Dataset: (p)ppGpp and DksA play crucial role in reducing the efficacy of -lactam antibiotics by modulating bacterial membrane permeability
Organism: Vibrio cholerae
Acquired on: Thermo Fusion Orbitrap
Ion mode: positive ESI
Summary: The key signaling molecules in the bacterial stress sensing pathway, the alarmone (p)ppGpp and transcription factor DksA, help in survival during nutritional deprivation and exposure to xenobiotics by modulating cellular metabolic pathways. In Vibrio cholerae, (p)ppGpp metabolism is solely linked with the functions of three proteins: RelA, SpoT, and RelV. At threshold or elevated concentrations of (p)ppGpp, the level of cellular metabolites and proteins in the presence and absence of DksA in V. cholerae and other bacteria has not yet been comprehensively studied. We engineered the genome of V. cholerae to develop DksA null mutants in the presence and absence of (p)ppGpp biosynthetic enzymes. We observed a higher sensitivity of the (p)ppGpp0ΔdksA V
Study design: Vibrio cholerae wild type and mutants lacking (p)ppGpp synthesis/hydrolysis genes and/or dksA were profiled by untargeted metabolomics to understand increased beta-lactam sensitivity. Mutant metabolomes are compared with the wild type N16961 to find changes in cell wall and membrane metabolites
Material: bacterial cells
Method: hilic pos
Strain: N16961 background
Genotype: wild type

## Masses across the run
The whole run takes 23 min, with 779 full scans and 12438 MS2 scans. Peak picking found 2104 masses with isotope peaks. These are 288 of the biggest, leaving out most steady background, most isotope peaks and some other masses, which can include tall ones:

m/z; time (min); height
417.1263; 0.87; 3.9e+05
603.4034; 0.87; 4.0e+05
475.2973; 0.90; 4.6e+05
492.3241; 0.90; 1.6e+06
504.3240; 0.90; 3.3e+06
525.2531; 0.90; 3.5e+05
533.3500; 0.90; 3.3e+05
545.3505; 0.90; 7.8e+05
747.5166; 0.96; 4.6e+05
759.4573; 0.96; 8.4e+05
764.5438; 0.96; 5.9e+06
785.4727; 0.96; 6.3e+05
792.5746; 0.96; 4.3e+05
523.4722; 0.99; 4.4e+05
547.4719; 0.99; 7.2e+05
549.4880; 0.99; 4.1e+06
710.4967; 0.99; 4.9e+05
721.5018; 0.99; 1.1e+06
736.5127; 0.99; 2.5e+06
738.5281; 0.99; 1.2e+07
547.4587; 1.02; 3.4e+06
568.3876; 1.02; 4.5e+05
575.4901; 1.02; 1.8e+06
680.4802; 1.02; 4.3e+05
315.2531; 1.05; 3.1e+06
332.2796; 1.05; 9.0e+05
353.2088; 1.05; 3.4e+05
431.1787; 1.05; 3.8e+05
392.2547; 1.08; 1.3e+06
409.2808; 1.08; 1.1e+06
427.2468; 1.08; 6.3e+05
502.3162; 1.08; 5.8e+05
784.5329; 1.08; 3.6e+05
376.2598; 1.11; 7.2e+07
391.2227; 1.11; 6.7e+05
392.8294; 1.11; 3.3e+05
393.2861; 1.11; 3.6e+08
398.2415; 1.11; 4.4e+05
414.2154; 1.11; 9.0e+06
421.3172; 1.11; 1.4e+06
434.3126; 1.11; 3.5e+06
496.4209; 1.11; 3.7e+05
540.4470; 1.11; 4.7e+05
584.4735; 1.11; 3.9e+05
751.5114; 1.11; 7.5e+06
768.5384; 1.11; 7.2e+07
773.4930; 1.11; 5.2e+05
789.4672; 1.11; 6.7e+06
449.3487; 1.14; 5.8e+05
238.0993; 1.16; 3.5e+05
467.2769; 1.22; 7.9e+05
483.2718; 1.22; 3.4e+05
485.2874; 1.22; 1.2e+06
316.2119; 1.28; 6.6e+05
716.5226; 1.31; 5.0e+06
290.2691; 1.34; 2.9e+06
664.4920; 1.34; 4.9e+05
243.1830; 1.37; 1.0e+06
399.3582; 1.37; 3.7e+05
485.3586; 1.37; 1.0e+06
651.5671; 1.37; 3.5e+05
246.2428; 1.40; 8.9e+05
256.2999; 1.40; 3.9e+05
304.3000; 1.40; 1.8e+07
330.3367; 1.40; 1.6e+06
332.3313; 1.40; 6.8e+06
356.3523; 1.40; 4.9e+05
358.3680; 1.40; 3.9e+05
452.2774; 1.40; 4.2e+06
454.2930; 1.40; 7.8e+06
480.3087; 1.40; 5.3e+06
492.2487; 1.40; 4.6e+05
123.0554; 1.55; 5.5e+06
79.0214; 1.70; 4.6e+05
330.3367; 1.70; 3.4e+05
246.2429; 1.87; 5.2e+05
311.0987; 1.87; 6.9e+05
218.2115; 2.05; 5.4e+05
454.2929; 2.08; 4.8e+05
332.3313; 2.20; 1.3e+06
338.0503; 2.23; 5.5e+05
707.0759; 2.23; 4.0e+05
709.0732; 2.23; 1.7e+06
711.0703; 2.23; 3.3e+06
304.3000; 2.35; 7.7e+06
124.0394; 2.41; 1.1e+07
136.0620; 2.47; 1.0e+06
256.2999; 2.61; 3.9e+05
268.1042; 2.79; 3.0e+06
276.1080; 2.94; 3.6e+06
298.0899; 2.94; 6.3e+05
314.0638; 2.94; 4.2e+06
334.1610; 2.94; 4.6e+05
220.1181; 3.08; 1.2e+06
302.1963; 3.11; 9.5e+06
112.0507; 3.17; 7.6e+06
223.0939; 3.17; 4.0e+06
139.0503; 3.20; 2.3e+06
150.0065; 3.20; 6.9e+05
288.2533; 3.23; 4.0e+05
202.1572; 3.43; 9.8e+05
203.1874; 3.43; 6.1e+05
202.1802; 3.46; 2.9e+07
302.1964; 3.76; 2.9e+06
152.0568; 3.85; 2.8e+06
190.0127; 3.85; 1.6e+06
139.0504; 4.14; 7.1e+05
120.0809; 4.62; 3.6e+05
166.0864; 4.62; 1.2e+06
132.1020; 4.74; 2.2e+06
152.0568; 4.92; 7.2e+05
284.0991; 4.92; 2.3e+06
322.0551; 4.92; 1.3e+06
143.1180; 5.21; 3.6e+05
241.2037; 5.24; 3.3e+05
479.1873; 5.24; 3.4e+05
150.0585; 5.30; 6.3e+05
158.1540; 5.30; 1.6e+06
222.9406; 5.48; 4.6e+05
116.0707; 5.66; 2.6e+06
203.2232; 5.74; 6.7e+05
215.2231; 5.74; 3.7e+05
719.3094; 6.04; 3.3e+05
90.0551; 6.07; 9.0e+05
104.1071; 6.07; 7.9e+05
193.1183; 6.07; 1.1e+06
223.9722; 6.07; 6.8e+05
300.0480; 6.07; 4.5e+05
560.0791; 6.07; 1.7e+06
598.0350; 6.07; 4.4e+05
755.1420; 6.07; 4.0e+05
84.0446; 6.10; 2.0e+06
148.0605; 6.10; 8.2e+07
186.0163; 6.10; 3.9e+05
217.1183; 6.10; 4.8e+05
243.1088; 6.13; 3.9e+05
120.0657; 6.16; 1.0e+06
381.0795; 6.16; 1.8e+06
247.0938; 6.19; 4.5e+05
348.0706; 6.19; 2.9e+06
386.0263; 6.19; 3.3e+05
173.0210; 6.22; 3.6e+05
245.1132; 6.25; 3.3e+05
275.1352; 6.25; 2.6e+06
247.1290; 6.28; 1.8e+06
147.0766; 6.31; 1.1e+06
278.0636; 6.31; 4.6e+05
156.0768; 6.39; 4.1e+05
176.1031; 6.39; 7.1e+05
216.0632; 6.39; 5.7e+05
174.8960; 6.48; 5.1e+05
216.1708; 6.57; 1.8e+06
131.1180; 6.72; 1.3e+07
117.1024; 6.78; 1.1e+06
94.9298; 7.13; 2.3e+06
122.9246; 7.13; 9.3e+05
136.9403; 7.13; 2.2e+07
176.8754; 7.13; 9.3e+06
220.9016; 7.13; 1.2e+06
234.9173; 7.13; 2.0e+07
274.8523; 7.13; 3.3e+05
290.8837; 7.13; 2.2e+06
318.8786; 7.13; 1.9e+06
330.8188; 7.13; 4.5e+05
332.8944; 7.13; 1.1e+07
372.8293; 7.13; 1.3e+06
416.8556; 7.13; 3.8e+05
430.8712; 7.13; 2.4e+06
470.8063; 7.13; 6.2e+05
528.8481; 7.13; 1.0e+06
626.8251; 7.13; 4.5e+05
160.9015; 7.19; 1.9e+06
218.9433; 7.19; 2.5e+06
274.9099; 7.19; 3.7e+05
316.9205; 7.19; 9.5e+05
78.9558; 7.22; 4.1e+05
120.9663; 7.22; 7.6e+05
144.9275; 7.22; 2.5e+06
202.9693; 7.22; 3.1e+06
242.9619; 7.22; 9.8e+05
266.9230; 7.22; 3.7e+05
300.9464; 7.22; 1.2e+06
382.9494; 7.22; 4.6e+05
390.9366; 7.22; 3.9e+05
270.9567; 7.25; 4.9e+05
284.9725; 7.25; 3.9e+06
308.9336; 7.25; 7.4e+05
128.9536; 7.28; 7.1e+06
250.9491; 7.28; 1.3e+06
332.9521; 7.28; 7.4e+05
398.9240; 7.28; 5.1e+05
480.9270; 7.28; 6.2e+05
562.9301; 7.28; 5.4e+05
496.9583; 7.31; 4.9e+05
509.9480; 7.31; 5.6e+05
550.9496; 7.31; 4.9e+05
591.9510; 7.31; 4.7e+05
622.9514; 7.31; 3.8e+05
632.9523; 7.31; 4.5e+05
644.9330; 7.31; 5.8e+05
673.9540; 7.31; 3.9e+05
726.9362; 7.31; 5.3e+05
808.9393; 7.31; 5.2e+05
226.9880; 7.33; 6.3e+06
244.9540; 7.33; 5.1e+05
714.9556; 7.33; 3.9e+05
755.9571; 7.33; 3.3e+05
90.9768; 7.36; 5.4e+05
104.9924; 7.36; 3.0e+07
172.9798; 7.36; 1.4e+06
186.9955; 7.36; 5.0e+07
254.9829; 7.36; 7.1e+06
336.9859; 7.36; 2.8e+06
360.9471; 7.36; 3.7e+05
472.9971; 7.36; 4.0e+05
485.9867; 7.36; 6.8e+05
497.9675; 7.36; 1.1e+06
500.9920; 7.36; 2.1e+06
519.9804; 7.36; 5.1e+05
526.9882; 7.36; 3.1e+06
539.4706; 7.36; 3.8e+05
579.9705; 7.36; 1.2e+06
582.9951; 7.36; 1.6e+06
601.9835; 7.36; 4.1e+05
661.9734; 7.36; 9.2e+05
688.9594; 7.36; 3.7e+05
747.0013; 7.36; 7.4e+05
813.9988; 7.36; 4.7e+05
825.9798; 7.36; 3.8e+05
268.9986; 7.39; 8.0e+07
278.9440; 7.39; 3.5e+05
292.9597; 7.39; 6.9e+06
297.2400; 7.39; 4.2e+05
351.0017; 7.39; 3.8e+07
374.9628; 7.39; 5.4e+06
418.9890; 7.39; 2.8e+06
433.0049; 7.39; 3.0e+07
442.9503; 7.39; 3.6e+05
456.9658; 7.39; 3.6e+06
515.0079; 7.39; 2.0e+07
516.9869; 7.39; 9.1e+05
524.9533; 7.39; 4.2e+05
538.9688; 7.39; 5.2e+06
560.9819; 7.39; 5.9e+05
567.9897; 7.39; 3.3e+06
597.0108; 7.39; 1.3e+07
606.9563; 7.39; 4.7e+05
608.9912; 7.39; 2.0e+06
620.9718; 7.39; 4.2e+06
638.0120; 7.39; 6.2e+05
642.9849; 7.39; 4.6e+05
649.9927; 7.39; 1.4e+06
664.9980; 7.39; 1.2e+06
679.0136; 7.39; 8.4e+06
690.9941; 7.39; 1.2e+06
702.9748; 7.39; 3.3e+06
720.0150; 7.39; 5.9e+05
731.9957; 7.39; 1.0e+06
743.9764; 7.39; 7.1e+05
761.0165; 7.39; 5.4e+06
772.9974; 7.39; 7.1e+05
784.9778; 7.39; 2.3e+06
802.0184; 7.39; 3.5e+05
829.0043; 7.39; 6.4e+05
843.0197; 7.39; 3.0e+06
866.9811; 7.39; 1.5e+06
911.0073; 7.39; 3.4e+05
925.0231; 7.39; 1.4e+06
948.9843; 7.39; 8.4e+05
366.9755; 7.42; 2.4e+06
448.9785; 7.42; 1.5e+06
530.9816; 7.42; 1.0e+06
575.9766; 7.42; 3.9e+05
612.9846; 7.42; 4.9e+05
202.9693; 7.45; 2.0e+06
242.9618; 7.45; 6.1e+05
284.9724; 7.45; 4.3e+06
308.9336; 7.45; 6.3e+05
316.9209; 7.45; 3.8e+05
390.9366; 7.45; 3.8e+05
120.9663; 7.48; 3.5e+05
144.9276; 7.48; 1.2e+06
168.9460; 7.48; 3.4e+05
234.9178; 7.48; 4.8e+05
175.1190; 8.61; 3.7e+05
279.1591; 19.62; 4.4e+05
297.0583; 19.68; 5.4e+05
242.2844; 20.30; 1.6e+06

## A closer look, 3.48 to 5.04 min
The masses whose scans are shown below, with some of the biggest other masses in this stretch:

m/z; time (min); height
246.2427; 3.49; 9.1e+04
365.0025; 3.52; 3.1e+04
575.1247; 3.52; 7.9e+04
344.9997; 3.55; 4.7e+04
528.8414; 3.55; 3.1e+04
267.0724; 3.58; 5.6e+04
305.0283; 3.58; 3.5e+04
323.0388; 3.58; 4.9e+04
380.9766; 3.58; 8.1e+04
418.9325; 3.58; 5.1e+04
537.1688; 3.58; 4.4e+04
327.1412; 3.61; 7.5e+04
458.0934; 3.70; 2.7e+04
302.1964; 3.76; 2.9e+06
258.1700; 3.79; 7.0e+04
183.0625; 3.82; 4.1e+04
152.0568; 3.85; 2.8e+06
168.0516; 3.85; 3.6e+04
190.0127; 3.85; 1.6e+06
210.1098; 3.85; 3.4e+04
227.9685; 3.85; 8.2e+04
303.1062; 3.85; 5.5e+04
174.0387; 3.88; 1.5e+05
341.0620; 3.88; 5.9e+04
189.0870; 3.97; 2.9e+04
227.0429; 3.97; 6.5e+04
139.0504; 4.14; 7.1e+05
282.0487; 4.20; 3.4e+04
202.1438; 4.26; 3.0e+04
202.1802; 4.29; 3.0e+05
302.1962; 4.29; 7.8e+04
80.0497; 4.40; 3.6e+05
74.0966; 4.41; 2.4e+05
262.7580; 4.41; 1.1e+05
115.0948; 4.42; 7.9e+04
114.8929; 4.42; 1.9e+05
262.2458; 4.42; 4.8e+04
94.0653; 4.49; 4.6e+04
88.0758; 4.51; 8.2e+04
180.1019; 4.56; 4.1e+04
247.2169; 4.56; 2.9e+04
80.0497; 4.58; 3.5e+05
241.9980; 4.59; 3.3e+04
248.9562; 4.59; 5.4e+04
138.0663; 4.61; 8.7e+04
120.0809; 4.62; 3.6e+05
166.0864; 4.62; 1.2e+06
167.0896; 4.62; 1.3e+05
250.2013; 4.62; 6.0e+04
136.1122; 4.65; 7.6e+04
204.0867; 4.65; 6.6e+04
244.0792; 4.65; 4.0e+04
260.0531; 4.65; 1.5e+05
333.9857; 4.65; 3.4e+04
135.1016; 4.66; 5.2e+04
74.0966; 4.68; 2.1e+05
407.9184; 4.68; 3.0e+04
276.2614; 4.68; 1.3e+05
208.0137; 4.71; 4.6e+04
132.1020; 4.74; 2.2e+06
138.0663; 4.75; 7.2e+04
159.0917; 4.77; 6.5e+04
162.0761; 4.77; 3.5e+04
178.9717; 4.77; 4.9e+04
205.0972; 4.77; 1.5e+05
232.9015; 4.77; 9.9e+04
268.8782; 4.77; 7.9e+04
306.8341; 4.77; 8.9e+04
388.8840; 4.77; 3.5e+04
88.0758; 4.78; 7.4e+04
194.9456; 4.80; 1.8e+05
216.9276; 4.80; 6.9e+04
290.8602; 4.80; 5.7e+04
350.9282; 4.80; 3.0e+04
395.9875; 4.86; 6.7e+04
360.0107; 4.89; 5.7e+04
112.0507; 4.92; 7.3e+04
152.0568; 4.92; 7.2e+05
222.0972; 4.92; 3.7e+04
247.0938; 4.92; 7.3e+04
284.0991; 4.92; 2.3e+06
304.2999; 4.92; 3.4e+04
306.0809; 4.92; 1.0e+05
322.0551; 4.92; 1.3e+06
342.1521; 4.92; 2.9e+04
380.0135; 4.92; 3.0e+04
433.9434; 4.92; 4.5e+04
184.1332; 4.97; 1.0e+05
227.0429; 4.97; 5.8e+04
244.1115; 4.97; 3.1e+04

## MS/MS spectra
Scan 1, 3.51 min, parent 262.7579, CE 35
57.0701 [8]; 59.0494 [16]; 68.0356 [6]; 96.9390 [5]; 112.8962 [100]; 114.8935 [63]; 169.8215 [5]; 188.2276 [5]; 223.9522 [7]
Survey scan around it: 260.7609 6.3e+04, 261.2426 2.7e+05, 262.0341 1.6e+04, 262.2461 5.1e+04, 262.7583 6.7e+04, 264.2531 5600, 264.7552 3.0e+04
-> By mass alone: 59.0494 C3H7O+, 57.0701 C4H9+. The spectrum may be mixed.

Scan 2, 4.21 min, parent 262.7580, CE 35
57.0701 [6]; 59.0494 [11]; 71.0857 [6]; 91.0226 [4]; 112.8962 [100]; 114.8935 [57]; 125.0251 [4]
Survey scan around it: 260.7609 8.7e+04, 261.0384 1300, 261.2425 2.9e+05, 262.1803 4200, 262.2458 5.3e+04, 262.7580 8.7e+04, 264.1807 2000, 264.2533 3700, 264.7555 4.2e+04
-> By mass alone: 59.0494 C3H7O+, 57.0701 C4H9+.

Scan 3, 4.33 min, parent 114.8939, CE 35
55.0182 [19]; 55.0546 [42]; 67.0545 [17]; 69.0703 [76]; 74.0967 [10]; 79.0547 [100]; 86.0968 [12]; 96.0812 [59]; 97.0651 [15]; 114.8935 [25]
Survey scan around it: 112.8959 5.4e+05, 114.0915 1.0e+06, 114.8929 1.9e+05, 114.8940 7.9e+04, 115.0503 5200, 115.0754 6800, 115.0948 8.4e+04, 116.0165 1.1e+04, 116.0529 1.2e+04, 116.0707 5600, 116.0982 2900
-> Unassigned. The spectrum may be mixed.

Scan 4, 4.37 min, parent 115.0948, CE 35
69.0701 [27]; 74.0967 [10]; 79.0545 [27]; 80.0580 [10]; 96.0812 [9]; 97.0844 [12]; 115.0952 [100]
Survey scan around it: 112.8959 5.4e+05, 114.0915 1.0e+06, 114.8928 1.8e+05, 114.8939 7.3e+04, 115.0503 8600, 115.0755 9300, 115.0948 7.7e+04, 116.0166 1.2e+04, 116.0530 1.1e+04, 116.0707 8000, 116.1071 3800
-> [M+H]+ of C6H11NO; best candidate, uncertain: Caprolactam, OC1=NCCCCC1. The selected precursor is its M+1 isotope peak. Estimated probability 0.68. The spectrum may be mixed.

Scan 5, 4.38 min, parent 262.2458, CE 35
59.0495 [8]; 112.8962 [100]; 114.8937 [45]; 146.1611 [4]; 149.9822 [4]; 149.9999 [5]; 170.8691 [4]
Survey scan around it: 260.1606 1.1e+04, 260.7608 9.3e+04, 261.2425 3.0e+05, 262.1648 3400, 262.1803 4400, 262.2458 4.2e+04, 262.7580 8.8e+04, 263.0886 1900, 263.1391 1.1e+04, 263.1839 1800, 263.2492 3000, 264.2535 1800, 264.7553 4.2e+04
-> Composition C15H33O3+; not identified further. The selected precursor is its M+1 isotope peak. The spectrum may be mixed.

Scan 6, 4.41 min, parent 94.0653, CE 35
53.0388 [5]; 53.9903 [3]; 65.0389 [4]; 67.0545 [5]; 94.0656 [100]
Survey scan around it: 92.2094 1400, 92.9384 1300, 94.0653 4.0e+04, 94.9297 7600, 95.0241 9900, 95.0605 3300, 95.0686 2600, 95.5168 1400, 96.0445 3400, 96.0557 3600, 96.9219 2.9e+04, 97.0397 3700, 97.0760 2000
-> Composition C6H8N+; not identified further. Estimated probability 0.99.
Fragment ions:
  94.0656 = precursor
  67.0545 = C5H7+
  65.0389 = C5H5+
  53.0388 = C4H5+

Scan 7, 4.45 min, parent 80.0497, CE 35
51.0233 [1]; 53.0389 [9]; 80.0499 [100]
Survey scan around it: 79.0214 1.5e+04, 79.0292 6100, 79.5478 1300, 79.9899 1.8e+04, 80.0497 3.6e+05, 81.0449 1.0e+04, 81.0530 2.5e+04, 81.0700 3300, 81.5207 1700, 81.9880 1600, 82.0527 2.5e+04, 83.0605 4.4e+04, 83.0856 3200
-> Composition C5H6N+; not identified further. Estimated probability 0.99.
Fragment ions:
  80.0499 = precursor
  53.0389 = C4H5+
  51.0233 = C4H3+

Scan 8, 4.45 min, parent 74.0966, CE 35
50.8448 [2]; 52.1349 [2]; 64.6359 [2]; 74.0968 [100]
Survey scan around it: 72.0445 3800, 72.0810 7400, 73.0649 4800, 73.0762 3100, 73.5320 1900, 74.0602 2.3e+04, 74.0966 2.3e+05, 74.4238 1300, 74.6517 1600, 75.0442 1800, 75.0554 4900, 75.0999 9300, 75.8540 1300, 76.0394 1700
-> Ion formula probably C4H12N+. This scan alone may not settle the call.

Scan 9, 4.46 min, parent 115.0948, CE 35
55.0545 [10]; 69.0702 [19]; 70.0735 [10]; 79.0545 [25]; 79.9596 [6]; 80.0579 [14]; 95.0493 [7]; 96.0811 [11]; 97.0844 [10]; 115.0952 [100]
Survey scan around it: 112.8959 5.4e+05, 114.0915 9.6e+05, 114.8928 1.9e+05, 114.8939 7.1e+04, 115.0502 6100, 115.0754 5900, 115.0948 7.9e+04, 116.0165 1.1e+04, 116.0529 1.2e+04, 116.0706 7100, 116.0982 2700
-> [M+H]+ of C6H11NO; best candidate, uncertain: Caprolactam, OC1=NCCCCC1. The selected precursor is its M+1 isotope peak. Estimated probability 0.68. The spectrum may be mixed.

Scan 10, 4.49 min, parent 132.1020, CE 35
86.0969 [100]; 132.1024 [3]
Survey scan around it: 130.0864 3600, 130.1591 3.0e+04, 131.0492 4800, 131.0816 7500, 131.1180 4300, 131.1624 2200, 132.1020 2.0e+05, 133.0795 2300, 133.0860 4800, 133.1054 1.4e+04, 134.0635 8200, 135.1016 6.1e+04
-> C6H14NO2+; most likely C6H13NO2 as [M+H]+. No structure assigned. This scan alone may not settle the call. Estimated probability 0.92.
Structure candidates for C6H13NO2 [M+H]+, most likely first:
  0.42 Leucine, CC(C)CC(N)C(=O)O
  0.11 Isoleucine, CCC(C)C(N)C(=O)O
  0.03 Norleucine, CCCCC(N)C(=O)O
  0.44 none of these
Fragment ions:
  132.1024 = precursor
  86.0969 = C5H12N+

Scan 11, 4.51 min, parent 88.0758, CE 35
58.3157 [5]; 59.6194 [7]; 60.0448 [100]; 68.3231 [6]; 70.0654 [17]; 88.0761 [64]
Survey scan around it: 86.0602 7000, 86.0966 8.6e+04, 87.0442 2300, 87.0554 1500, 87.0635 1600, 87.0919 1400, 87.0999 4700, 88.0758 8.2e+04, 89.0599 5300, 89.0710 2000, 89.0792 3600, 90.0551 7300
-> C4H10NO+; most likely C4H9NO as [M+H]+. No structure assigned. Estimated probability 0.78.
Structure candidates for C4H9NO [M+H]+, most likely first:
  0.27 N-ethylacetamide, CCNC(C)=O
  0.08 Butyramide, CCCC(N)=O
  0.65 none of these
Fragment ions:
  88.0761 = precursor
  70.0654 = C4H8N+
  60.0448 = C2H6NO+

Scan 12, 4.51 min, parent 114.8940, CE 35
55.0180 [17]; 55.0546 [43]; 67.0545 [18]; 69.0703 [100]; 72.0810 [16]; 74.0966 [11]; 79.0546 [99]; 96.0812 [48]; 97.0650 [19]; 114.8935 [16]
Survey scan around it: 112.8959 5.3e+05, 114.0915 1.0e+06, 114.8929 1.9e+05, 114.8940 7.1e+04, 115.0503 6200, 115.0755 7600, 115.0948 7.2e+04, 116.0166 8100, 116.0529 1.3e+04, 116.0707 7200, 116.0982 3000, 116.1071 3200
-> Unassigned.

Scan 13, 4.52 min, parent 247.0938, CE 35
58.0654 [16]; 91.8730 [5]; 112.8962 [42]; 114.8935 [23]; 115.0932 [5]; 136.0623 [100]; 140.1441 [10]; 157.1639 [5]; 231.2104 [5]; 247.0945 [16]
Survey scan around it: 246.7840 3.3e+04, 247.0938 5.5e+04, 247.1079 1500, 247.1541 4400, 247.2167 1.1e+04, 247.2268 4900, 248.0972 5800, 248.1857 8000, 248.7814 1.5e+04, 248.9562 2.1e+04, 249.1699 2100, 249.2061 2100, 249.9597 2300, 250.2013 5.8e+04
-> By mass alone: 136.0623 C5H6N5+, 58.0654 C3H8N+.

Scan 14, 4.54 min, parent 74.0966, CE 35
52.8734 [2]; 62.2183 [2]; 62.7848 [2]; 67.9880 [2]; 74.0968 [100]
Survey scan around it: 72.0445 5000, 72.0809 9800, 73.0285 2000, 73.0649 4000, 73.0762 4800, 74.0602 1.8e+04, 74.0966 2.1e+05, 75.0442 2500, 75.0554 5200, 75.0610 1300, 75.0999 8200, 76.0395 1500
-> Ion formula probably C4H12N+. This scan alone may not settle the call.

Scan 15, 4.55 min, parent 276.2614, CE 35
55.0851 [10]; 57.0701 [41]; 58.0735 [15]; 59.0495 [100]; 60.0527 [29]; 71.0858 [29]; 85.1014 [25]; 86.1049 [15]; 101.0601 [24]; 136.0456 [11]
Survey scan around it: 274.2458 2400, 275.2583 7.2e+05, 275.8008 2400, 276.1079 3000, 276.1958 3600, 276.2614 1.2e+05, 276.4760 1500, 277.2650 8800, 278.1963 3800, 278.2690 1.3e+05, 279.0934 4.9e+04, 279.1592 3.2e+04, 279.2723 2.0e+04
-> C16H35O3+; most likely C16H34O3 as [M+H]+. No structure assigned. The selected precursor is its M+1 isotope peak. Estimated probability 0.91.

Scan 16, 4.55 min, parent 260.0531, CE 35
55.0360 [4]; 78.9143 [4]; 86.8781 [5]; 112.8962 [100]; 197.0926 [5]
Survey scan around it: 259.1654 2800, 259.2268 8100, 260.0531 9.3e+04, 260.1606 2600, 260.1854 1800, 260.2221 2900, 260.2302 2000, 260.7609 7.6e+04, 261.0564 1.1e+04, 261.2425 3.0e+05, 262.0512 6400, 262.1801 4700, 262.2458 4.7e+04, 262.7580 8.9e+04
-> Ion formula probably C6H15NO8P+. Some main peaks are unassigned, so the spectrum may be mixed.

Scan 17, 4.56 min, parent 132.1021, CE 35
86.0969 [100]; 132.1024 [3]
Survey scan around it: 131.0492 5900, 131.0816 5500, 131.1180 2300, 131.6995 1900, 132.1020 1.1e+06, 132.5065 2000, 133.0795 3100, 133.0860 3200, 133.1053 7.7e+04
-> C6H14NO2+; most likely C6H13NO2 as [M+H]+. No structure assigned. Estimated probability 0.99.
Structure candidates for C6H13NO2 [M+H]+, most likely first:
  0.31 Leucine, CC(C)CC(N)C(=O)O
  0.08 Isoleucine, CCC(C)C(N)C(=O)O
  0.05 Norleucine, CCCCC(N)C(=O)O
  0.56 none of these
Fragment ions:
  132.1024 = precursor
  86.0969 = C5H12N+

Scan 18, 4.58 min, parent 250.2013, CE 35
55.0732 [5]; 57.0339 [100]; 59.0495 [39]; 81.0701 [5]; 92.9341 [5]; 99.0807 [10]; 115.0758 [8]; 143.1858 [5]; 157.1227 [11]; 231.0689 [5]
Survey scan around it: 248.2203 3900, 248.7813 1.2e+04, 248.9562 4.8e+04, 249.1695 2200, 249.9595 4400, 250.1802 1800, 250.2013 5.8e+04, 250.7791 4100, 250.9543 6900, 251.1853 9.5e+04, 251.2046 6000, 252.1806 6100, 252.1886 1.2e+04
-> Ion formula probably C12H28NO4+. Estimated probability 0.67.
Structure candidates for C12H24O4 [M+NH4]+, most likely first:
  0.31 C=CCOCC(C)OCC(C)OCC(C)O
  0.05 2-[2-(2-prop-2-enoxypropoxy)propoxy]propan-1-ol, C=CCOC(C)COC(C)COC(C)CO
  0.64 none of these
Fragment ions:
  157.1227 = C9H17O2+
  115.0758 = C6H11O2+
  99.0807 = C6H11O+
  81.0701 = C6H9+
  59.0495 = C3H7O+
  57.0339 = C3H5O+

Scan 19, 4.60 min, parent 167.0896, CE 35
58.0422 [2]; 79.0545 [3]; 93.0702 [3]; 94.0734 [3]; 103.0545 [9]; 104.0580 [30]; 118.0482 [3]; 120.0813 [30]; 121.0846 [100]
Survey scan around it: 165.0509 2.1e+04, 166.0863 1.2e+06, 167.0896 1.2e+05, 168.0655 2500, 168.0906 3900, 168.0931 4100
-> Composition C9H12NO2+; not identified further. The selected precursor is its M+1 isotope peak.

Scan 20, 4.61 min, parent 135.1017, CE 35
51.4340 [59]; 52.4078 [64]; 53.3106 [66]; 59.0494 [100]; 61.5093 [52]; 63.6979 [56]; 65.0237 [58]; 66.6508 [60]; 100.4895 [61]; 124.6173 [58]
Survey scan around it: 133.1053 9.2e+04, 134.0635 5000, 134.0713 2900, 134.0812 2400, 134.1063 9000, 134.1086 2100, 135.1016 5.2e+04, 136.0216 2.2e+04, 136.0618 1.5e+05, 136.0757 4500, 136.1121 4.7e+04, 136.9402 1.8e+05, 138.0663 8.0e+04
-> Composition C6H15O3+; not identified further. This scan alone may not settle the call. Some main peaks are unassigned, so the spectrum may be mixed.

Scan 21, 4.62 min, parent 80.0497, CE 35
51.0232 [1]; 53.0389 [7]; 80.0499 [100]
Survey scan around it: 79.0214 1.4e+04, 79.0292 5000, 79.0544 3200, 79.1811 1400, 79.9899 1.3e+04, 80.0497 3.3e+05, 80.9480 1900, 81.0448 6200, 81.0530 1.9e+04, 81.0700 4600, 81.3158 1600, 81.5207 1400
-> Composition C5H6N+; not identified further. Estimated probability 0.99.
Fragment ions:
  80.0499 = precursor
  53.0389 = C4H5+
  51.0232 = C4H3+

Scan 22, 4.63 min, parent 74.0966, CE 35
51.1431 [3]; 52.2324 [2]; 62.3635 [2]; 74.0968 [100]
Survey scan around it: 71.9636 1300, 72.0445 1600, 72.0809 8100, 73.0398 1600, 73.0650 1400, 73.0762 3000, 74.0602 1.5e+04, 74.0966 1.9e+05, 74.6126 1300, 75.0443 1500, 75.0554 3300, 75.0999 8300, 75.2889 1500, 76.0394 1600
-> Ion formula probably C4H12N+. This scan alone may not settle the call.

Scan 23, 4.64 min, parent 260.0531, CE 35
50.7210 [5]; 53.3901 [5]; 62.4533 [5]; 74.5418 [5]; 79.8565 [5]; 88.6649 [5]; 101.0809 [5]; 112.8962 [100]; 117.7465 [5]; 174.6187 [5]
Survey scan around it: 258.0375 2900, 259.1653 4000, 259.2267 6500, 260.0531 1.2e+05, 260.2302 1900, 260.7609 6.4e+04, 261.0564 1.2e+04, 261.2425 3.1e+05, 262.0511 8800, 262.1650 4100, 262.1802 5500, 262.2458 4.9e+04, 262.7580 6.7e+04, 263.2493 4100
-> Ion formula probably C6H15NO8P+. Some main peaks are unassigned, so the spectrum may be mixed.

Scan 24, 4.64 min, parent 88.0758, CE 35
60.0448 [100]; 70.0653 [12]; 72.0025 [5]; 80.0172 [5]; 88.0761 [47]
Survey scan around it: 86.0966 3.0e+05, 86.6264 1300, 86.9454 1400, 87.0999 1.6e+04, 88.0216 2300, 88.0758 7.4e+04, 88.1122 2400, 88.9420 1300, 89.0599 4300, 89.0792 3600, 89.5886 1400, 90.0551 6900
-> C4H10NO+; most likely C4H9NO as [M+H]+. No structure assigned. Estimated probability 0.83.
Fragment ions:
  88.0761 = precursor
  70.0653 = C4H8N+
  60.0448 = C2H6NO+

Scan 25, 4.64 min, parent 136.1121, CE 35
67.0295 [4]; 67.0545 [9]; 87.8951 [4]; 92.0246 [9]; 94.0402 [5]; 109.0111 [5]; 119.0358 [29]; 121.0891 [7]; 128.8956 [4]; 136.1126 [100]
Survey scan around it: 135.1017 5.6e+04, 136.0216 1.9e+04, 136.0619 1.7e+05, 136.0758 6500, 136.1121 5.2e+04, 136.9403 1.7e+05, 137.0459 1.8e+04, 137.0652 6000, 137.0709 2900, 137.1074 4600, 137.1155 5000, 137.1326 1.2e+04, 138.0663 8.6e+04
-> Composition C9H14N+; not identified further. The spectrum may be mixed.

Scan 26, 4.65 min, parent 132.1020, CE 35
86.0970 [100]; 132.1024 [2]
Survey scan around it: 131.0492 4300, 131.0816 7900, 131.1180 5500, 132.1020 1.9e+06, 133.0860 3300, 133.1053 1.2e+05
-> C6H14NO2+; most likely C6H13NO2 as [M+H]+. No structure assigned. This scan alone may not settle the call. Estimated probability 0.92.
Structure candidates for C6H13NO2 [M+H]+, most likely first:
  0.28 Leucine, CC(C)CC(N)C(=O)O
  0.07 Isoleucine, CCC(C)C(N)C(=O)O
  0.04 Norleucine, CCCCC(N)C(=O)O
  0.61 none of these
Fragment ions:
  132.1024 = precursor
  86.0970 = C5H12N+

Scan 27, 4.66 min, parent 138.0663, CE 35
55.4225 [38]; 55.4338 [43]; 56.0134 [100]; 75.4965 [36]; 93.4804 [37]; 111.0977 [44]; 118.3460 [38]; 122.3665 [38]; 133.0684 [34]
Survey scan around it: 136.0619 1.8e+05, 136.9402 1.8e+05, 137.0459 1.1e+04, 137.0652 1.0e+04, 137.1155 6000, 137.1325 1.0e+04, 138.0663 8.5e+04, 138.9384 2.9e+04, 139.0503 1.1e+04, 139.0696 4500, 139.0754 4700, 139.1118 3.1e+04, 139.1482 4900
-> Composition C6H8N3O+; not identified further. Some main peaks are unassigned, so the spectrum may be mixed.

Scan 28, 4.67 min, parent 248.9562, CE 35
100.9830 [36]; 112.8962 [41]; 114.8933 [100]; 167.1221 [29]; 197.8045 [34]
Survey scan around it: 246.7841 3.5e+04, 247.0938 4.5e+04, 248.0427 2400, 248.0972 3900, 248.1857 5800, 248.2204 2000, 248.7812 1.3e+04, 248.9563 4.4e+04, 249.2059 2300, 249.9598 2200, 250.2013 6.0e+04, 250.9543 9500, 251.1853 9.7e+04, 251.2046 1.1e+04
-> Likely inorganic or metal-containing ion. Estimated probability 0.65.

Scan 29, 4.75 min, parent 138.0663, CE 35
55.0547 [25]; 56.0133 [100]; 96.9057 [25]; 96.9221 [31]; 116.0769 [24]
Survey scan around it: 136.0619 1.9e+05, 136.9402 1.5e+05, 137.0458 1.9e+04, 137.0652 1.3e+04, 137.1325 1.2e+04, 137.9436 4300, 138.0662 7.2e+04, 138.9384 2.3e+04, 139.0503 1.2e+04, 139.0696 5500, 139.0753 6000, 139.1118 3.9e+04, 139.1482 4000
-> Composition C6H8N3O+; not identified further. Estimated probability 0.97.
Structure candidates for C6H7N3O [M+H]+, most likely first:
  0.10 N-[4-[(Z)-prop-1-enyl]-1,2,5-oxadiazol-3-yl]methanimine, C=Nc1nonc1C=CC
  0.90 none of these
Fragment ions:
  56.0133 = C2H2NO+
  55.0547 = C4H7+

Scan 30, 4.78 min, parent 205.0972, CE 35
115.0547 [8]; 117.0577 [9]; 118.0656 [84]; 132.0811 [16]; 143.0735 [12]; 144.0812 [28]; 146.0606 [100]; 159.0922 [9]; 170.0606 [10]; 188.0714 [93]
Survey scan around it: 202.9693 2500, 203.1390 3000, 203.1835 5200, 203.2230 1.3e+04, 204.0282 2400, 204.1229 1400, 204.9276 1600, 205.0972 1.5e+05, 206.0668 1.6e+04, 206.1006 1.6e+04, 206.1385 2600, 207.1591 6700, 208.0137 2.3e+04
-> C11H12N2O2, seen as [M+H]+. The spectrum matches Tryptophan, NC(Cc1c[nH]c2ccccc12)C(=O)O (MSI level 2).
Fragment ions:
  188.0714 = C11H10NO2+
  170.0606 = C11H8NO+
  159.0922 = C10H11N2+ tryptophan immonium
  146.0606 = C9H8NO+
  144.0812 = C10H10N+
  143.0735 = C10H9N+•
  132.0811 = C9H10N+ (*Cc1c[nH]c2ccccc12)
  118.0656 = C8H8N+ (*c1c[nH]c2ccccc12)
  115.0547 = C9H7+

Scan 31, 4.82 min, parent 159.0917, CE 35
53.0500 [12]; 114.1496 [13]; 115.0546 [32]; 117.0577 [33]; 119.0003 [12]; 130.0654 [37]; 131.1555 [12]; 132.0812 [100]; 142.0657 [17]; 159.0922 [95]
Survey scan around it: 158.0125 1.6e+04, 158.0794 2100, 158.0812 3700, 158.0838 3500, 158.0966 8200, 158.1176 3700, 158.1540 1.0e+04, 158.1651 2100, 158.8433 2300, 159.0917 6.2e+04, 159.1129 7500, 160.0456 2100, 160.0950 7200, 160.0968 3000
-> C10H11N2+; most likely C10H10N2 as [M+H]+. No structure assigned. Estimated probability 0.79.
Structure candidates for C10H10N2 [M+H]+, most likely first:
  0.14 1,2,3,4-tetrahydropyrrolo[2,3-b]indole, c1ccc2c3c([nH]c2c1)NCC3
  0.86 none of these
Fragment ions:
  159.0922 = precursor
  142.0657 = C10H8N+
  132.0812 = C9H10N+
  130.0654 = C9H8N+
  117.0577 = C8H7N+•
  115.0546 = C9H7+

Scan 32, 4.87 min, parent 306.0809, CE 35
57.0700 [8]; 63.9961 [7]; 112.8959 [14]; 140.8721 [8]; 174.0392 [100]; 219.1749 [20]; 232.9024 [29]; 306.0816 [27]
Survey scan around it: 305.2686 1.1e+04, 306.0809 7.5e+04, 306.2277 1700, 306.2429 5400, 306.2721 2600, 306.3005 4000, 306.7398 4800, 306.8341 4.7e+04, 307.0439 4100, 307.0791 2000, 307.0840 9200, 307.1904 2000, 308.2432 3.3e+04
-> C10H13N5NaO5+; most likely C10H13N5O5 as [M+Na]+. No structure assigned. Estimated probability 0.95.
Structure candidates for C10H13N5O5 [M+Na]+, most likely first:
  0.26 Guanosine, Nc1nc2c(ncn2C2OC(CO)C(O)C2O)c(=O)[nH]1
  0.04 9-pentofuranosyl-9H-purin-6-amine 1-oxide, N=c1c2ncn(C3OC(CO)C(O)C3O)c2ncn1O
  0.03 Crotonoside, Nc1nc(O)nc2c1ncn2C1OC(CO)C(O)C1O
  0.67 none of these
Fragment ions:
  306.0816 = precursor
  174.0392 = C5H5N5NaO+
  57.0700 = C4H9+

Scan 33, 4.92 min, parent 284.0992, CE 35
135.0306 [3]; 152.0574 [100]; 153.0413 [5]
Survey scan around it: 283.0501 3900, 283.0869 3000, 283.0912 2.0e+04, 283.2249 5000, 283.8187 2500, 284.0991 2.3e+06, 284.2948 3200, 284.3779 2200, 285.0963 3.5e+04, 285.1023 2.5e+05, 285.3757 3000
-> Elutes with scan 32, and together they fit one molecule, C10H13N5O5, as [M+Na]+ there and [M+H]+ here. So this ion is probably C10H14N5O5+.
Structure candidates for C10H13N5O5 [M+H]+, most likely first:
  0.43 Guanosine, Nc1nc2c(ncn2C2OC(CO)C(O)C2O)c(=O)[nH]1
  0.57 none of these
Fragment ions:
  153.0413 = C5H5N4O2+
  152.0574 = C5H6N5O+

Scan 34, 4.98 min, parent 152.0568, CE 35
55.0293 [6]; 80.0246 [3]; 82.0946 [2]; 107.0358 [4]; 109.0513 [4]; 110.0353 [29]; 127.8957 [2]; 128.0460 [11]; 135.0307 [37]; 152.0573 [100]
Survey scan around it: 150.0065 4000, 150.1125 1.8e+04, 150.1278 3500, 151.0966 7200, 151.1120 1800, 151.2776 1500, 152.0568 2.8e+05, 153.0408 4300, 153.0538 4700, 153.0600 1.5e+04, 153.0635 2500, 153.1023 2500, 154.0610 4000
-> Composition C5H6N5O+; not identified further. Estimated probability 1.00.
Fragment ions:
  152.0573 = precursor
  135.0307 = C5H3N4O+
  110.0353 = C4H4N3O+
  109.0513 = C4H5N4+
  107.0358 = C4H3N4+
  80.0246 = C3H2N3+
  55.0293 = C2H3N2+

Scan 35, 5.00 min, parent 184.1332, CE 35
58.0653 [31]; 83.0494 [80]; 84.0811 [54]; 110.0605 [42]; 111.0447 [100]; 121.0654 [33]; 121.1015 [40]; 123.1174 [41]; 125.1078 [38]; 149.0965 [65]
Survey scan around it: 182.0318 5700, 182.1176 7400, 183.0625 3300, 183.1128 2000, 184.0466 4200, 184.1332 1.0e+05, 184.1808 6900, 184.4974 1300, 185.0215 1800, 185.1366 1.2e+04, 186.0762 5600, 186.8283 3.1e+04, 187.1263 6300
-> Composition C10H18NO2+; not identified further. Estimated probability 0.97.
Fragment ions:
  149.0965 = C10H13O+
  123.1174 = C9H15+
  121.1015 = C9H13+
  121.0654 = C8H9O+
  111.0447 = C6H7O2+
  110.0605 = C6H8NO+
  84.0811 = C5H10N+
  83.0494 = C5H7O+
  58.0653 = C3H8N+

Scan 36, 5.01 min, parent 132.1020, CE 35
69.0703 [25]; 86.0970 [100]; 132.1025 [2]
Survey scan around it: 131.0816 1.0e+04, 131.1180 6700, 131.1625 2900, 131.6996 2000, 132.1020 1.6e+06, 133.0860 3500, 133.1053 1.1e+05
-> C6H14NO2+; most likely C6H13NO2 as [M+H]+. No structure assigned. Estimated probability 0.99.
Structure candidates for C6H13NO2 [M+H]+, most likely first:
  0.22 Isoleucine, CCC(C)C(N)C(=O)O
  0.07 Norleucine, CCCCC(N)C(=O)O
  0.71 none of these
Fragment ions:
  132.1025 = precursor
  86.0970 = C5H12N+
  69.0703 = C5H9+

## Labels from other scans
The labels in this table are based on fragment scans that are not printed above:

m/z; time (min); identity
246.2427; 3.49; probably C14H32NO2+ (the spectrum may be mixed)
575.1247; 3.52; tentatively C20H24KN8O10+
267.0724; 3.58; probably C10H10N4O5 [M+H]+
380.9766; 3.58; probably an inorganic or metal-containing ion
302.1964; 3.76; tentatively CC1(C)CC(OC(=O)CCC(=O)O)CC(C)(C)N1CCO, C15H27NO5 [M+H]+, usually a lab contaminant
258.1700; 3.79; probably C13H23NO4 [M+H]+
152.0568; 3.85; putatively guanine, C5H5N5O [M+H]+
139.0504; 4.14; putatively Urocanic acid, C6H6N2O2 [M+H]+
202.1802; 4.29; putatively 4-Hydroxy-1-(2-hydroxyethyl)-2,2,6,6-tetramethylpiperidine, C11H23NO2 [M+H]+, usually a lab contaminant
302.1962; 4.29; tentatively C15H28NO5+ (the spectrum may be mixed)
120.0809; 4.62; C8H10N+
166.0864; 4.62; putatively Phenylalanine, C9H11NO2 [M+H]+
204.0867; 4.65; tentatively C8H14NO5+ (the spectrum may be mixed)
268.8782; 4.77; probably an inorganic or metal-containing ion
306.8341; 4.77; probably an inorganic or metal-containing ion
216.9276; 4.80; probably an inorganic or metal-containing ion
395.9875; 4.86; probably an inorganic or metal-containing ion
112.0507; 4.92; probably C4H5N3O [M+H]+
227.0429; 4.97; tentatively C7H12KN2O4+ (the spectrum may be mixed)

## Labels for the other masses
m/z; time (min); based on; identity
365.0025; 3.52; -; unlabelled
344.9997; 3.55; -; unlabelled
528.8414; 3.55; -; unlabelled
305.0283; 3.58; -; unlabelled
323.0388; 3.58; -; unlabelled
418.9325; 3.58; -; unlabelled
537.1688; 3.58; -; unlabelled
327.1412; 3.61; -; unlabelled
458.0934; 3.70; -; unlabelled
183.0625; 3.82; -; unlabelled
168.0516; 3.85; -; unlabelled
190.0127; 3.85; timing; probably [M+K]+ of the molecule that gives 152.0568 (putatively guanine)
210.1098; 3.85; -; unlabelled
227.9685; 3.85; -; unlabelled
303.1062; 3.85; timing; probably [2M+H]+ of the molecule that gives 152.0568 (putatively guanine)
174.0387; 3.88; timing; probably [M+Na]+ of the molecule that gives 152.0568 (putatively guanine)
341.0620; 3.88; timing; probably [2M+K]+ of the molecule that gives 152.0568 (putatively guanine)
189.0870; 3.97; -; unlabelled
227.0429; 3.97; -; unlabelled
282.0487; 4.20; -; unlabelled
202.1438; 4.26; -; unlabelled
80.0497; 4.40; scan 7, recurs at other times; C5H6N+ (perhaps background, or a peak's tail)
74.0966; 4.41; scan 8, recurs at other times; tentatively C4H12N+ (perhaps background, or a peak's tail)
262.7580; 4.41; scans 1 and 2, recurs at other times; unlabelled (perhaps background, or a peak's tail)
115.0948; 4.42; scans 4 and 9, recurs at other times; perhaps an isotope peak of C6H12NO+ (perhaps background, or a peak's tail)
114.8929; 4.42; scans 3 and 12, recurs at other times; unlabelled (perhaps background, or a peak's tail)
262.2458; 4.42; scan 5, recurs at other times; perhaps an isotope peak of C15H33O3+ (perhaps background, or a peak's tail)
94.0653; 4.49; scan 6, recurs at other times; C6H8N+ (perhaps background, or a peak's tail)
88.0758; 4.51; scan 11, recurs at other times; probably C4H9NO [M+H]+ (perhaps background, or a peak's tail)
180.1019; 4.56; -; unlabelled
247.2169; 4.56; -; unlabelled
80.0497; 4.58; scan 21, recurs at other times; C5H6N+ (perhaps background, or a peak's tail)
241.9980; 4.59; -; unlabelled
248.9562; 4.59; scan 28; probably an inorganic or metal-containing ion
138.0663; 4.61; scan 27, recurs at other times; probably C6H8N3O+ (the spectrum may be mixed) (perhaps background, or a peak's tail)
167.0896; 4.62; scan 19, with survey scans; probably an isotope peak of 166.0864
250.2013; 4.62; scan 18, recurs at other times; tentatively C12H28NO4+ (perhaps background, or a peak's tail)
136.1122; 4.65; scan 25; probably C9H14N+ (the spectrum may be mixed)
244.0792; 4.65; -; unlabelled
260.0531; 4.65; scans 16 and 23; tentatively C6H15NO8P+ (the spectrum may be mixed)
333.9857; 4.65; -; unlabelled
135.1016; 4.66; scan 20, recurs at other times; probably C6H15O3+ (the spectrum may be mixed) (perhaps background, or a peak's tail)
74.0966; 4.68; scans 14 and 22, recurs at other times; tentatively C4H12N+ (perhaps background, or a peak's tail)
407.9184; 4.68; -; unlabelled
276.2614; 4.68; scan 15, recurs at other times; perhaps an isotope peak of C16H35O3+ (perhaps background, or a peak's tail)
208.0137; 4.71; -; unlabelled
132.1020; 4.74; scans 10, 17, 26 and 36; probably C6H13NO2 [M+H]+
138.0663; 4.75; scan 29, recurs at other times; C6H8N3O+ (perhaps background, or a peak's tail)
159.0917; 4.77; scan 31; probably C10H10N2 [M+H]+
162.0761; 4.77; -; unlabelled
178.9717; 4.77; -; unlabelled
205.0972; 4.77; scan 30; putatively Tryptophan, C11H12N2O2 [M+H]+
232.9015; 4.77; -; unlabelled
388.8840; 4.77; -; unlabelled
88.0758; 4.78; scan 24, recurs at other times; probably C4H9NO [M+H]+ (perhaps background, or a peak's tail)
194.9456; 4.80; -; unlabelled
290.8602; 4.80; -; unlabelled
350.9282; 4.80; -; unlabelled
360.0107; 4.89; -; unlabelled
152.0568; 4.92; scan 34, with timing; C5H6N5O+, probably an in-source fragment of the molecule that gives 284.0991 (C10H13N5O5)
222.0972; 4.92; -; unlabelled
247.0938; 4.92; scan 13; unlabelled
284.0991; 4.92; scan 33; probably C10H13N5O5 [M+H]+
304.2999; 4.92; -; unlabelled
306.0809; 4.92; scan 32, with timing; probably [M+Na]+ of the molecule that gives 284.0991 (C10H13N5O5)
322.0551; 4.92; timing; probably [M+K]+ of the molecule that gives 284.0991 (C10H13N5O5)
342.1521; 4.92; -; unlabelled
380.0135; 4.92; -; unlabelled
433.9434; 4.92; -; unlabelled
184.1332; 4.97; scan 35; C10H18NO2+
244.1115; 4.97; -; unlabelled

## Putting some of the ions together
- At 3.85 min, 5 masses probably come from one molecule, putatively guanine (C5H5N5O): 152.0568 [M+H]+, 174.0387 [M+Na]+, 190.0127 [M+K]+, 303.1062 [2M+H]+ and 341.0620 [2M+K]+.
- At 4.92 min, 4 masses probably come from one molecule, C10H13N5O5: 284.0991 [M+H]+, 306.0809 [M+Na]+, 322.0551 [M+K]+ and 152.0568 fragment.